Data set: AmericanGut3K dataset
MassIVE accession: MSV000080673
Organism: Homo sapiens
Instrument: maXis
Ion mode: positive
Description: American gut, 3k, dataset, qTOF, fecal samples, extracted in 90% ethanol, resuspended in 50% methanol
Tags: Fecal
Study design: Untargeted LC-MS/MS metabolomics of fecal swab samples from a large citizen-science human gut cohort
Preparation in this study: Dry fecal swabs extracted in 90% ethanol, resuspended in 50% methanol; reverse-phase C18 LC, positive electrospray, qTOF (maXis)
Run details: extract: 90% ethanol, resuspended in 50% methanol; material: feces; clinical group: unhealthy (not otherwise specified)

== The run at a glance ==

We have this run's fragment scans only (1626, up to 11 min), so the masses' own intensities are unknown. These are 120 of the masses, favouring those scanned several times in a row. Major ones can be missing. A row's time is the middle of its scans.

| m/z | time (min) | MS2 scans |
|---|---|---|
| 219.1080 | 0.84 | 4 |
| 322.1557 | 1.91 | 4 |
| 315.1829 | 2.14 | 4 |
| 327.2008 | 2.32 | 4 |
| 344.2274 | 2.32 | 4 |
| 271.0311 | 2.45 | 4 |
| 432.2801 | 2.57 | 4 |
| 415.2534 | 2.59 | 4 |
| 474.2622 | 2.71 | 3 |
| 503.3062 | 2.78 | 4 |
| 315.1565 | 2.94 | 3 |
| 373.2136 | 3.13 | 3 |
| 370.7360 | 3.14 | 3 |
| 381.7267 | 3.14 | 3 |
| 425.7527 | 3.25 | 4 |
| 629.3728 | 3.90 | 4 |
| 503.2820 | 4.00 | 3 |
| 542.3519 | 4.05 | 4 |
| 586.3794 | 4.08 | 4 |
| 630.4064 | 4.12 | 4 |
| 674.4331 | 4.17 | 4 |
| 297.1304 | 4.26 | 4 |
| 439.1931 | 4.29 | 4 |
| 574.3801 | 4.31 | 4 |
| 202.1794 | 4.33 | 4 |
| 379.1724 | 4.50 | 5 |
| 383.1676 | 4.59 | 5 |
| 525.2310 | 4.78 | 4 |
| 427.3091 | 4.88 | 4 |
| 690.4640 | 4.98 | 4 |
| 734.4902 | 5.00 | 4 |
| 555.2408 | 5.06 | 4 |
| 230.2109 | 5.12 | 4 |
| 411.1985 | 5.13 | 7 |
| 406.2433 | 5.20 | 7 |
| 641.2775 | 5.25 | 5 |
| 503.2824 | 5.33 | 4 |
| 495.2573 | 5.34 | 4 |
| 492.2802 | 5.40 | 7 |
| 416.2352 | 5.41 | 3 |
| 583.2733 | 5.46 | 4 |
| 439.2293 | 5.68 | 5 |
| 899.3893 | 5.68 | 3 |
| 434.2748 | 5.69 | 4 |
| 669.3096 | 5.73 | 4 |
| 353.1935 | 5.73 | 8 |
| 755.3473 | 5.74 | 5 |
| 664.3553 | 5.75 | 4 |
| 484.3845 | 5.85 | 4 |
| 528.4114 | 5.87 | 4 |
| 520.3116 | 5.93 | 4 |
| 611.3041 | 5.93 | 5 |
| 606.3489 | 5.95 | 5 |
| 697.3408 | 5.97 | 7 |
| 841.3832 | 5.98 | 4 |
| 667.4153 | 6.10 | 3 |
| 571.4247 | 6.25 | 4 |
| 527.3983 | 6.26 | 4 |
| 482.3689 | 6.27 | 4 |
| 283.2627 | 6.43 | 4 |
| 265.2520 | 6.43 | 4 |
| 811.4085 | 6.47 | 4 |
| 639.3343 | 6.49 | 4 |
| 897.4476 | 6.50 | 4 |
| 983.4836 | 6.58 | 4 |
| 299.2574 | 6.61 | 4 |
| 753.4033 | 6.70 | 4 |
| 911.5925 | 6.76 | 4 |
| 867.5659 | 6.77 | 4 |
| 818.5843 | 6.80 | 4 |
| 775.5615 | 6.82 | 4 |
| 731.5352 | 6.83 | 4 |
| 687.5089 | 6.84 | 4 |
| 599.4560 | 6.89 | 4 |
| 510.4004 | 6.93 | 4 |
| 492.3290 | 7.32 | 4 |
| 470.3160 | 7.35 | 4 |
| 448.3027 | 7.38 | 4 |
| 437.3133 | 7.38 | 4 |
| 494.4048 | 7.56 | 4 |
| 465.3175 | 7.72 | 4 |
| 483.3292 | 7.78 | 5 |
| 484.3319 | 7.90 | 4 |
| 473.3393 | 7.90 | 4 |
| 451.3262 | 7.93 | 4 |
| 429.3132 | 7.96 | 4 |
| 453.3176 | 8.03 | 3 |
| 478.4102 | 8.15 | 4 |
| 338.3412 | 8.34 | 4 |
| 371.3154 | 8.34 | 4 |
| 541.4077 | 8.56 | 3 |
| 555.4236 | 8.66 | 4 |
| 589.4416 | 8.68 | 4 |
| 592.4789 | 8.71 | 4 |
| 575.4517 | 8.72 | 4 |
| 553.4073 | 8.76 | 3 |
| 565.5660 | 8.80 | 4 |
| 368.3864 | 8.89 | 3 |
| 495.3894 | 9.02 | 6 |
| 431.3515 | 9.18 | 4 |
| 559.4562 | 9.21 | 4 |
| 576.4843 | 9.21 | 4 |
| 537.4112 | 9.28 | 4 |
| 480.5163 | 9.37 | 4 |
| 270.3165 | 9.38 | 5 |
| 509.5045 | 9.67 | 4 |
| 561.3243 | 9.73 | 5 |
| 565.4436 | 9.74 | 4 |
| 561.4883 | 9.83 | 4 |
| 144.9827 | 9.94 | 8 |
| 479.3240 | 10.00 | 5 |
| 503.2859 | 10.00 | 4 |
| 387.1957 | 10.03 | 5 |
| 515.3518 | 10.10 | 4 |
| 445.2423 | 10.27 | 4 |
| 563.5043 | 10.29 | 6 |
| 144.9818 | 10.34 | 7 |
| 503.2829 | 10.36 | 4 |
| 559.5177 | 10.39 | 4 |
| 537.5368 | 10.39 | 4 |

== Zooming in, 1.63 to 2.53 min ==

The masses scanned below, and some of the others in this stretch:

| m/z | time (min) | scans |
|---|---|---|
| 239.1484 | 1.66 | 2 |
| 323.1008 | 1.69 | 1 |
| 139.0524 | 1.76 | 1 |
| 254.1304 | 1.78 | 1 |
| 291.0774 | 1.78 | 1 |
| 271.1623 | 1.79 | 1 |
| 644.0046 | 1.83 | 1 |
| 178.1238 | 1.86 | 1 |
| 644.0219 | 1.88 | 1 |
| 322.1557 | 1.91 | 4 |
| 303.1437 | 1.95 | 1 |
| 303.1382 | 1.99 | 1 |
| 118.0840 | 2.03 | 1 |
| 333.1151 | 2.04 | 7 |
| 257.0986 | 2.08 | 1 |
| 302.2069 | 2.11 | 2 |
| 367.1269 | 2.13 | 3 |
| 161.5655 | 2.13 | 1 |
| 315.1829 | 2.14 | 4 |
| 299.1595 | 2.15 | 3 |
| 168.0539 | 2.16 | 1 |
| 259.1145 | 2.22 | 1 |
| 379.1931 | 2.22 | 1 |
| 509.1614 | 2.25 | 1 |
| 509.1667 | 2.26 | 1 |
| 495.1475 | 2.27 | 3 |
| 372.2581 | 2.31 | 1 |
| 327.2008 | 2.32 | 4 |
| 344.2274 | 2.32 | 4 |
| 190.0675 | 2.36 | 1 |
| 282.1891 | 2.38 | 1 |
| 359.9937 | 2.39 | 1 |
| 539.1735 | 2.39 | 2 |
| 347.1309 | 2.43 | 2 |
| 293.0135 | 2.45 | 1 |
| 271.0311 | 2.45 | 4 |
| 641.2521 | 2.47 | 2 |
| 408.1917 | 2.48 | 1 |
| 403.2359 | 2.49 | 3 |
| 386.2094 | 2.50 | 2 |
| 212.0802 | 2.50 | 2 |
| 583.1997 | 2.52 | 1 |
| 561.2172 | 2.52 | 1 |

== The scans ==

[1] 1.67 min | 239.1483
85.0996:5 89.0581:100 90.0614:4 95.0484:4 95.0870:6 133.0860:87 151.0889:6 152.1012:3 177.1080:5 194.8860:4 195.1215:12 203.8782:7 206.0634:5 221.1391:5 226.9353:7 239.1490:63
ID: Composition C10H23O6+; not identified further. This scan alone may not settle the call.

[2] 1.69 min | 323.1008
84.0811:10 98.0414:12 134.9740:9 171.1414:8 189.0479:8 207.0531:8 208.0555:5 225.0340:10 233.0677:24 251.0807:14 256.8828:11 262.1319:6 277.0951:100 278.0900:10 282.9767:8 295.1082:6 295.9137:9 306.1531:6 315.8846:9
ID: Tentative composition C18H15N2O4+. This scan alone may not settle the call.
Annotated peaks: m/z 233.0677 C12H11NO4+•; m/z 251.0807 C15H11N2O2+ (loss of C3H4O2); m/z 277.0951 C17H13N2O2+ (loss of CH2O2); m/z 295.1082 C17H15N2O3+ (loss of CO)

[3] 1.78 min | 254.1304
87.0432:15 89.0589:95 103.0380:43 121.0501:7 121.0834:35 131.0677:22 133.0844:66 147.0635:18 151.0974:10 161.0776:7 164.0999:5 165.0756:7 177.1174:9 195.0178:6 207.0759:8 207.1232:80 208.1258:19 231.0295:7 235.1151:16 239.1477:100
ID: Unassigned.

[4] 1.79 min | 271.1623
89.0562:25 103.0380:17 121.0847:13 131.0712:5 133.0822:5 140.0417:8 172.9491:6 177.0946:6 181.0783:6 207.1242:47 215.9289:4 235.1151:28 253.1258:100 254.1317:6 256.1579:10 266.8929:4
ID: By mass alone: 121.0847 C5H13O3+, 103.0380 C4H7O3+.

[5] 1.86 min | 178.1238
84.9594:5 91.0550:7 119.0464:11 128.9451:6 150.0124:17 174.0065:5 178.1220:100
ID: Composition C11H16NO+; not identified further. This scan alone may not settle the call.

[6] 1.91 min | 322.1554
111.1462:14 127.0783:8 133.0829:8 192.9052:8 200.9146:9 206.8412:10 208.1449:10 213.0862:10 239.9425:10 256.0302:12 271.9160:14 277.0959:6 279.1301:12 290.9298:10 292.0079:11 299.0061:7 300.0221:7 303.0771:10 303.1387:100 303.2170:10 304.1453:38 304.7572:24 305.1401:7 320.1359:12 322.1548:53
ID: Likely formula C19H19N3O2 ([M+H]+, ion C19H20N3O2+).

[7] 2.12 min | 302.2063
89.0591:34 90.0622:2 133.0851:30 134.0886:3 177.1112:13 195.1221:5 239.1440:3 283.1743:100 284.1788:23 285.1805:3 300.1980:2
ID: Likely magnesium adduct ion: MgC16H31O2Na+.

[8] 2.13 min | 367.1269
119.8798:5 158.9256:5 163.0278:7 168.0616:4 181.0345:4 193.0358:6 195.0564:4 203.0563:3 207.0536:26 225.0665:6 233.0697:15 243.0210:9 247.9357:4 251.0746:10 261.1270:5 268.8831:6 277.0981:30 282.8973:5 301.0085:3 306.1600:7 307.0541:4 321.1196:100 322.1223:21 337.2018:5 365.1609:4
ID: Tentative composition C20H19N2O5+. This scan alone may not settle the call.

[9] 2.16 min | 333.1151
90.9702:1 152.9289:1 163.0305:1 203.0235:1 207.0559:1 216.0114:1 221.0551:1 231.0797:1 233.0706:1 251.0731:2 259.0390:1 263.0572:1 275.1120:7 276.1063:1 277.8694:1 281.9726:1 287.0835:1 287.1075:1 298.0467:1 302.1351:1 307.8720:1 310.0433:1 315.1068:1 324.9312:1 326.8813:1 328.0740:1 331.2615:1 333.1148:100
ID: Tentative composition C12H22NaO9+.

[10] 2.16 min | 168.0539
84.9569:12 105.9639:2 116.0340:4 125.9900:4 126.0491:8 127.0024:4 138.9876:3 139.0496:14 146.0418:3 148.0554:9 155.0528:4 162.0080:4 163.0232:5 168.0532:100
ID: By mass alone: 139.0496 C6H7N2O2+.

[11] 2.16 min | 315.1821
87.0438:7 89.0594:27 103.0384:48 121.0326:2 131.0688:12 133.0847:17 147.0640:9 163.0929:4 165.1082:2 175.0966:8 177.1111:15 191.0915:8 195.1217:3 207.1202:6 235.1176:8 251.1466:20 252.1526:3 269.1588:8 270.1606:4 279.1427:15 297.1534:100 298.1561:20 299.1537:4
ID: Likely magnesium adduct ion: MgC15H31O3S+.

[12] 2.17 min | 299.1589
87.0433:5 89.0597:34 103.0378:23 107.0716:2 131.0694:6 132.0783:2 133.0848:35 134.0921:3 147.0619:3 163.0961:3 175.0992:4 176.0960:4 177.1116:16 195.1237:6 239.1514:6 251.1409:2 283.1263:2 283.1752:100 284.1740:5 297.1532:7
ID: By mass alone: 103.0378 C4H7O3+, 89.0597 C4H9O2+, 87.0433 C4H7O2+. Possible markers: 89.0597 (polyethylene glycol unit).

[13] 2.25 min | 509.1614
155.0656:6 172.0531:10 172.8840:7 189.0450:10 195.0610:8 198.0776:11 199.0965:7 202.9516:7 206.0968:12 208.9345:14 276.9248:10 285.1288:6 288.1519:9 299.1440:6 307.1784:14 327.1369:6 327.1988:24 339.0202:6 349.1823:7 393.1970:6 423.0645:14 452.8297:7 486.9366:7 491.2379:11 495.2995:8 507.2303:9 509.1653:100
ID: Tentative composition C22H30NaO12+. This scan alone may not settle the call.

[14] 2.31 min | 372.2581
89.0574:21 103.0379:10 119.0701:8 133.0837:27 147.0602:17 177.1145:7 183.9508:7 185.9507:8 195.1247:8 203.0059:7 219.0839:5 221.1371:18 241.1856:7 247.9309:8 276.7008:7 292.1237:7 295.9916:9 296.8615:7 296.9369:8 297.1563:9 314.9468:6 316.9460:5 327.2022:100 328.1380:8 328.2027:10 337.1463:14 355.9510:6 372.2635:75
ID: By mass alone: 119.0701 C5H11O3+, 103.0379 C4H7O3+.

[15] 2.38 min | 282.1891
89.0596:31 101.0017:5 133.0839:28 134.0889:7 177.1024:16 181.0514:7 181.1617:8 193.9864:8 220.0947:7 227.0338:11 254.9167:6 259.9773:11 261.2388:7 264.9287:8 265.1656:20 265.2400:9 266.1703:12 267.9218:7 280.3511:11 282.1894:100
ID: Tentative composition C12H28NO6+. This scan alone may not settle the call.

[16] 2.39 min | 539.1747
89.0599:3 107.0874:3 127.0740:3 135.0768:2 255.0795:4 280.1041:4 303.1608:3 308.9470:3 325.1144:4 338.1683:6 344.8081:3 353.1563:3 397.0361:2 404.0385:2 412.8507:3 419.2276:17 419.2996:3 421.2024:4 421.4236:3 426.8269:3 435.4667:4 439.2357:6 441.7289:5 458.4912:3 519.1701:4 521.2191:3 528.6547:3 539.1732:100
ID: Neutral losses: HF to 519.1701. By mass alone: 89.0599 C4H9O2+. Possible markers: 89.0599 (polyethylene glycol unit).

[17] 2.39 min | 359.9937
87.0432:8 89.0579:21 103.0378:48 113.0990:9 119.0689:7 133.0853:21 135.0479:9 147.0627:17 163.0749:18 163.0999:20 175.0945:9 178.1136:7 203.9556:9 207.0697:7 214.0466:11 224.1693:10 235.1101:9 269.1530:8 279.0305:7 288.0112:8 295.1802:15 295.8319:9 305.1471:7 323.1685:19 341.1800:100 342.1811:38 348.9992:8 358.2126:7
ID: By mass alone: 103.0378 C4H7O3+, 87.0432 C4H7O2+.

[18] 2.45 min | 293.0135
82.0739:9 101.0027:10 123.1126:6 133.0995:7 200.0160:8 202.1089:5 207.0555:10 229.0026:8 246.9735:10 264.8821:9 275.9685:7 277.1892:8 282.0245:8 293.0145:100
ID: Composition C9H10N4NaO2S2+; not identified further. Another ion of the same compound would help confirm this.

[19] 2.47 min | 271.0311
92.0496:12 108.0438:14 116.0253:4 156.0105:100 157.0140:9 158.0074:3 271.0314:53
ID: sulfamethizole, C9H10N4O2S2, [M+H]+, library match (level 2). SMILES Cc1nnc(NS(=O)(=O)c2ccc(N)cc2)s1.
Annotated peaks: m/z 92.0496 C6H6N+ from *c1ccc(N)cc1; m/z 108.0438 C6H6NO+; m/z 156.0105 C6H6NO2S+ from *S(=O)(=O)c1ccc(N)cc1; m/z 271.0314 C9H11N4O2S2+ precursor

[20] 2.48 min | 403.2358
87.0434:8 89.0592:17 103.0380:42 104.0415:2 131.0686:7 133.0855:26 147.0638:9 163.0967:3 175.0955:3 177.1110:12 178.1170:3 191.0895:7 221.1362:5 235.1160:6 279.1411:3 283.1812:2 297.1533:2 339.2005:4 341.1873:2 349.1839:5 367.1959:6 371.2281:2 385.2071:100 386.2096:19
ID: Likely magnesium adduct ion: MgC14H36N4O6Na+.

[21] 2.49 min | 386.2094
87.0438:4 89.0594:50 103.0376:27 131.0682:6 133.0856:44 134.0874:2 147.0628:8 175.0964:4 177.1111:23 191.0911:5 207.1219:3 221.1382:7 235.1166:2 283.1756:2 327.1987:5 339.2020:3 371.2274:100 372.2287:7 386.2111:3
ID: Likely magnesium adduct ion: MgC13H34N2O9+.

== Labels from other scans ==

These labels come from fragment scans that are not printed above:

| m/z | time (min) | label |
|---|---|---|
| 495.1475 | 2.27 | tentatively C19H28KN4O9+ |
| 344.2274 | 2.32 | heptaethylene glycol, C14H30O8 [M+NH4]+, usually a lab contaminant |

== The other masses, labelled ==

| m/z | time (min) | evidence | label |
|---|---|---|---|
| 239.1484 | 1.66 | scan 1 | probably C10H23O6+ |
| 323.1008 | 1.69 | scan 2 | tentatively C18H15N2O4+ |
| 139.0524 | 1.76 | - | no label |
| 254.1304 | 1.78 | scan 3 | no label |
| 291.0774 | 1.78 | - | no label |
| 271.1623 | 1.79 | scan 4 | no label |
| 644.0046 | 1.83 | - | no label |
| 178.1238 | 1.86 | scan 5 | probably C11H16NO+ |
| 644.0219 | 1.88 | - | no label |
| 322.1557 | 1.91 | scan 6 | probably C19H19N3O2 [M+H]+ |
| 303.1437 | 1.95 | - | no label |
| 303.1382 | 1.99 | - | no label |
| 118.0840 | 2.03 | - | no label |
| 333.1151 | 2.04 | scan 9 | tentatively C12H22NaO9+ |
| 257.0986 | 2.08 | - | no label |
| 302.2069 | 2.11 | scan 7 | probably a magnesium adduct ion |
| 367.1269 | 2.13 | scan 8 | tentatively C20H19N2O5+ |
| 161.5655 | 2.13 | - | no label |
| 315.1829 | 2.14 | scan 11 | probably a magnesium adduct ion |
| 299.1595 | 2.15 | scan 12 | no label |
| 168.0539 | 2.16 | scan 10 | no label |
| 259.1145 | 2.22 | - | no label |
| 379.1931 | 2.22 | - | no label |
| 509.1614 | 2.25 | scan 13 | tentatively C22H30NaO12+ |
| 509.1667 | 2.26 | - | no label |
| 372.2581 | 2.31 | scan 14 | no label |
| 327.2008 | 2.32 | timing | probably [M+H]+ of the molecule that gives 344.2274 (heptaethylene glycol), usually a lab contaminant |
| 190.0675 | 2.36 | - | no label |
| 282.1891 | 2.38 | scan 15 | tentatively C12H28NO6+ |
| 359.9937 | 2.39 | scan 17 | no label |
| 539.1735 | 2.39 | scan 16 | no label |
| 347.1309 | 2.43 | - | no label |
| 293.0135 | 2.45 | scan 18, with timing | probably [M+Na]+ of the molecule that gives 271.0311 (putatively sulfamethizole), often an added standard |
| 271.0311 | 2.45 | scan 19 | putatively sulfamethizole, C9H10N4O2S2 [M+H]+, often an added standard |
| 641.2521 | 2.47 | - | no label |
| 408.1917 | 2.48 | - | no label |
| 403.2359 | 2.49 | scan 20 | probably a magnesium adduct ion |
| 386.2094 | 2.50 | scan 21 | probably a magnesium adduct ion |
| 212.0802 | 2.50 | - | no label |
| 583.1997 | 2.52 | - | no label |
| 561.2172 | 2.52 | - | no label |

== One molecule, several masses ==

- At 2.32 min, 2 masses probably come from one molecule, heptaethylene glycol (C14H30O8), usually a lab contaminant: 344.2274 [M+NH4]+ and 327.2008 [M+H]+.
- At 2.45 min, 2 masses probably come from one molecule, putatively sulfamethizole (C9H10N4O2S2), often an added standard: 271.0311 [M+H]+ and 293.0135 [M+Na]+.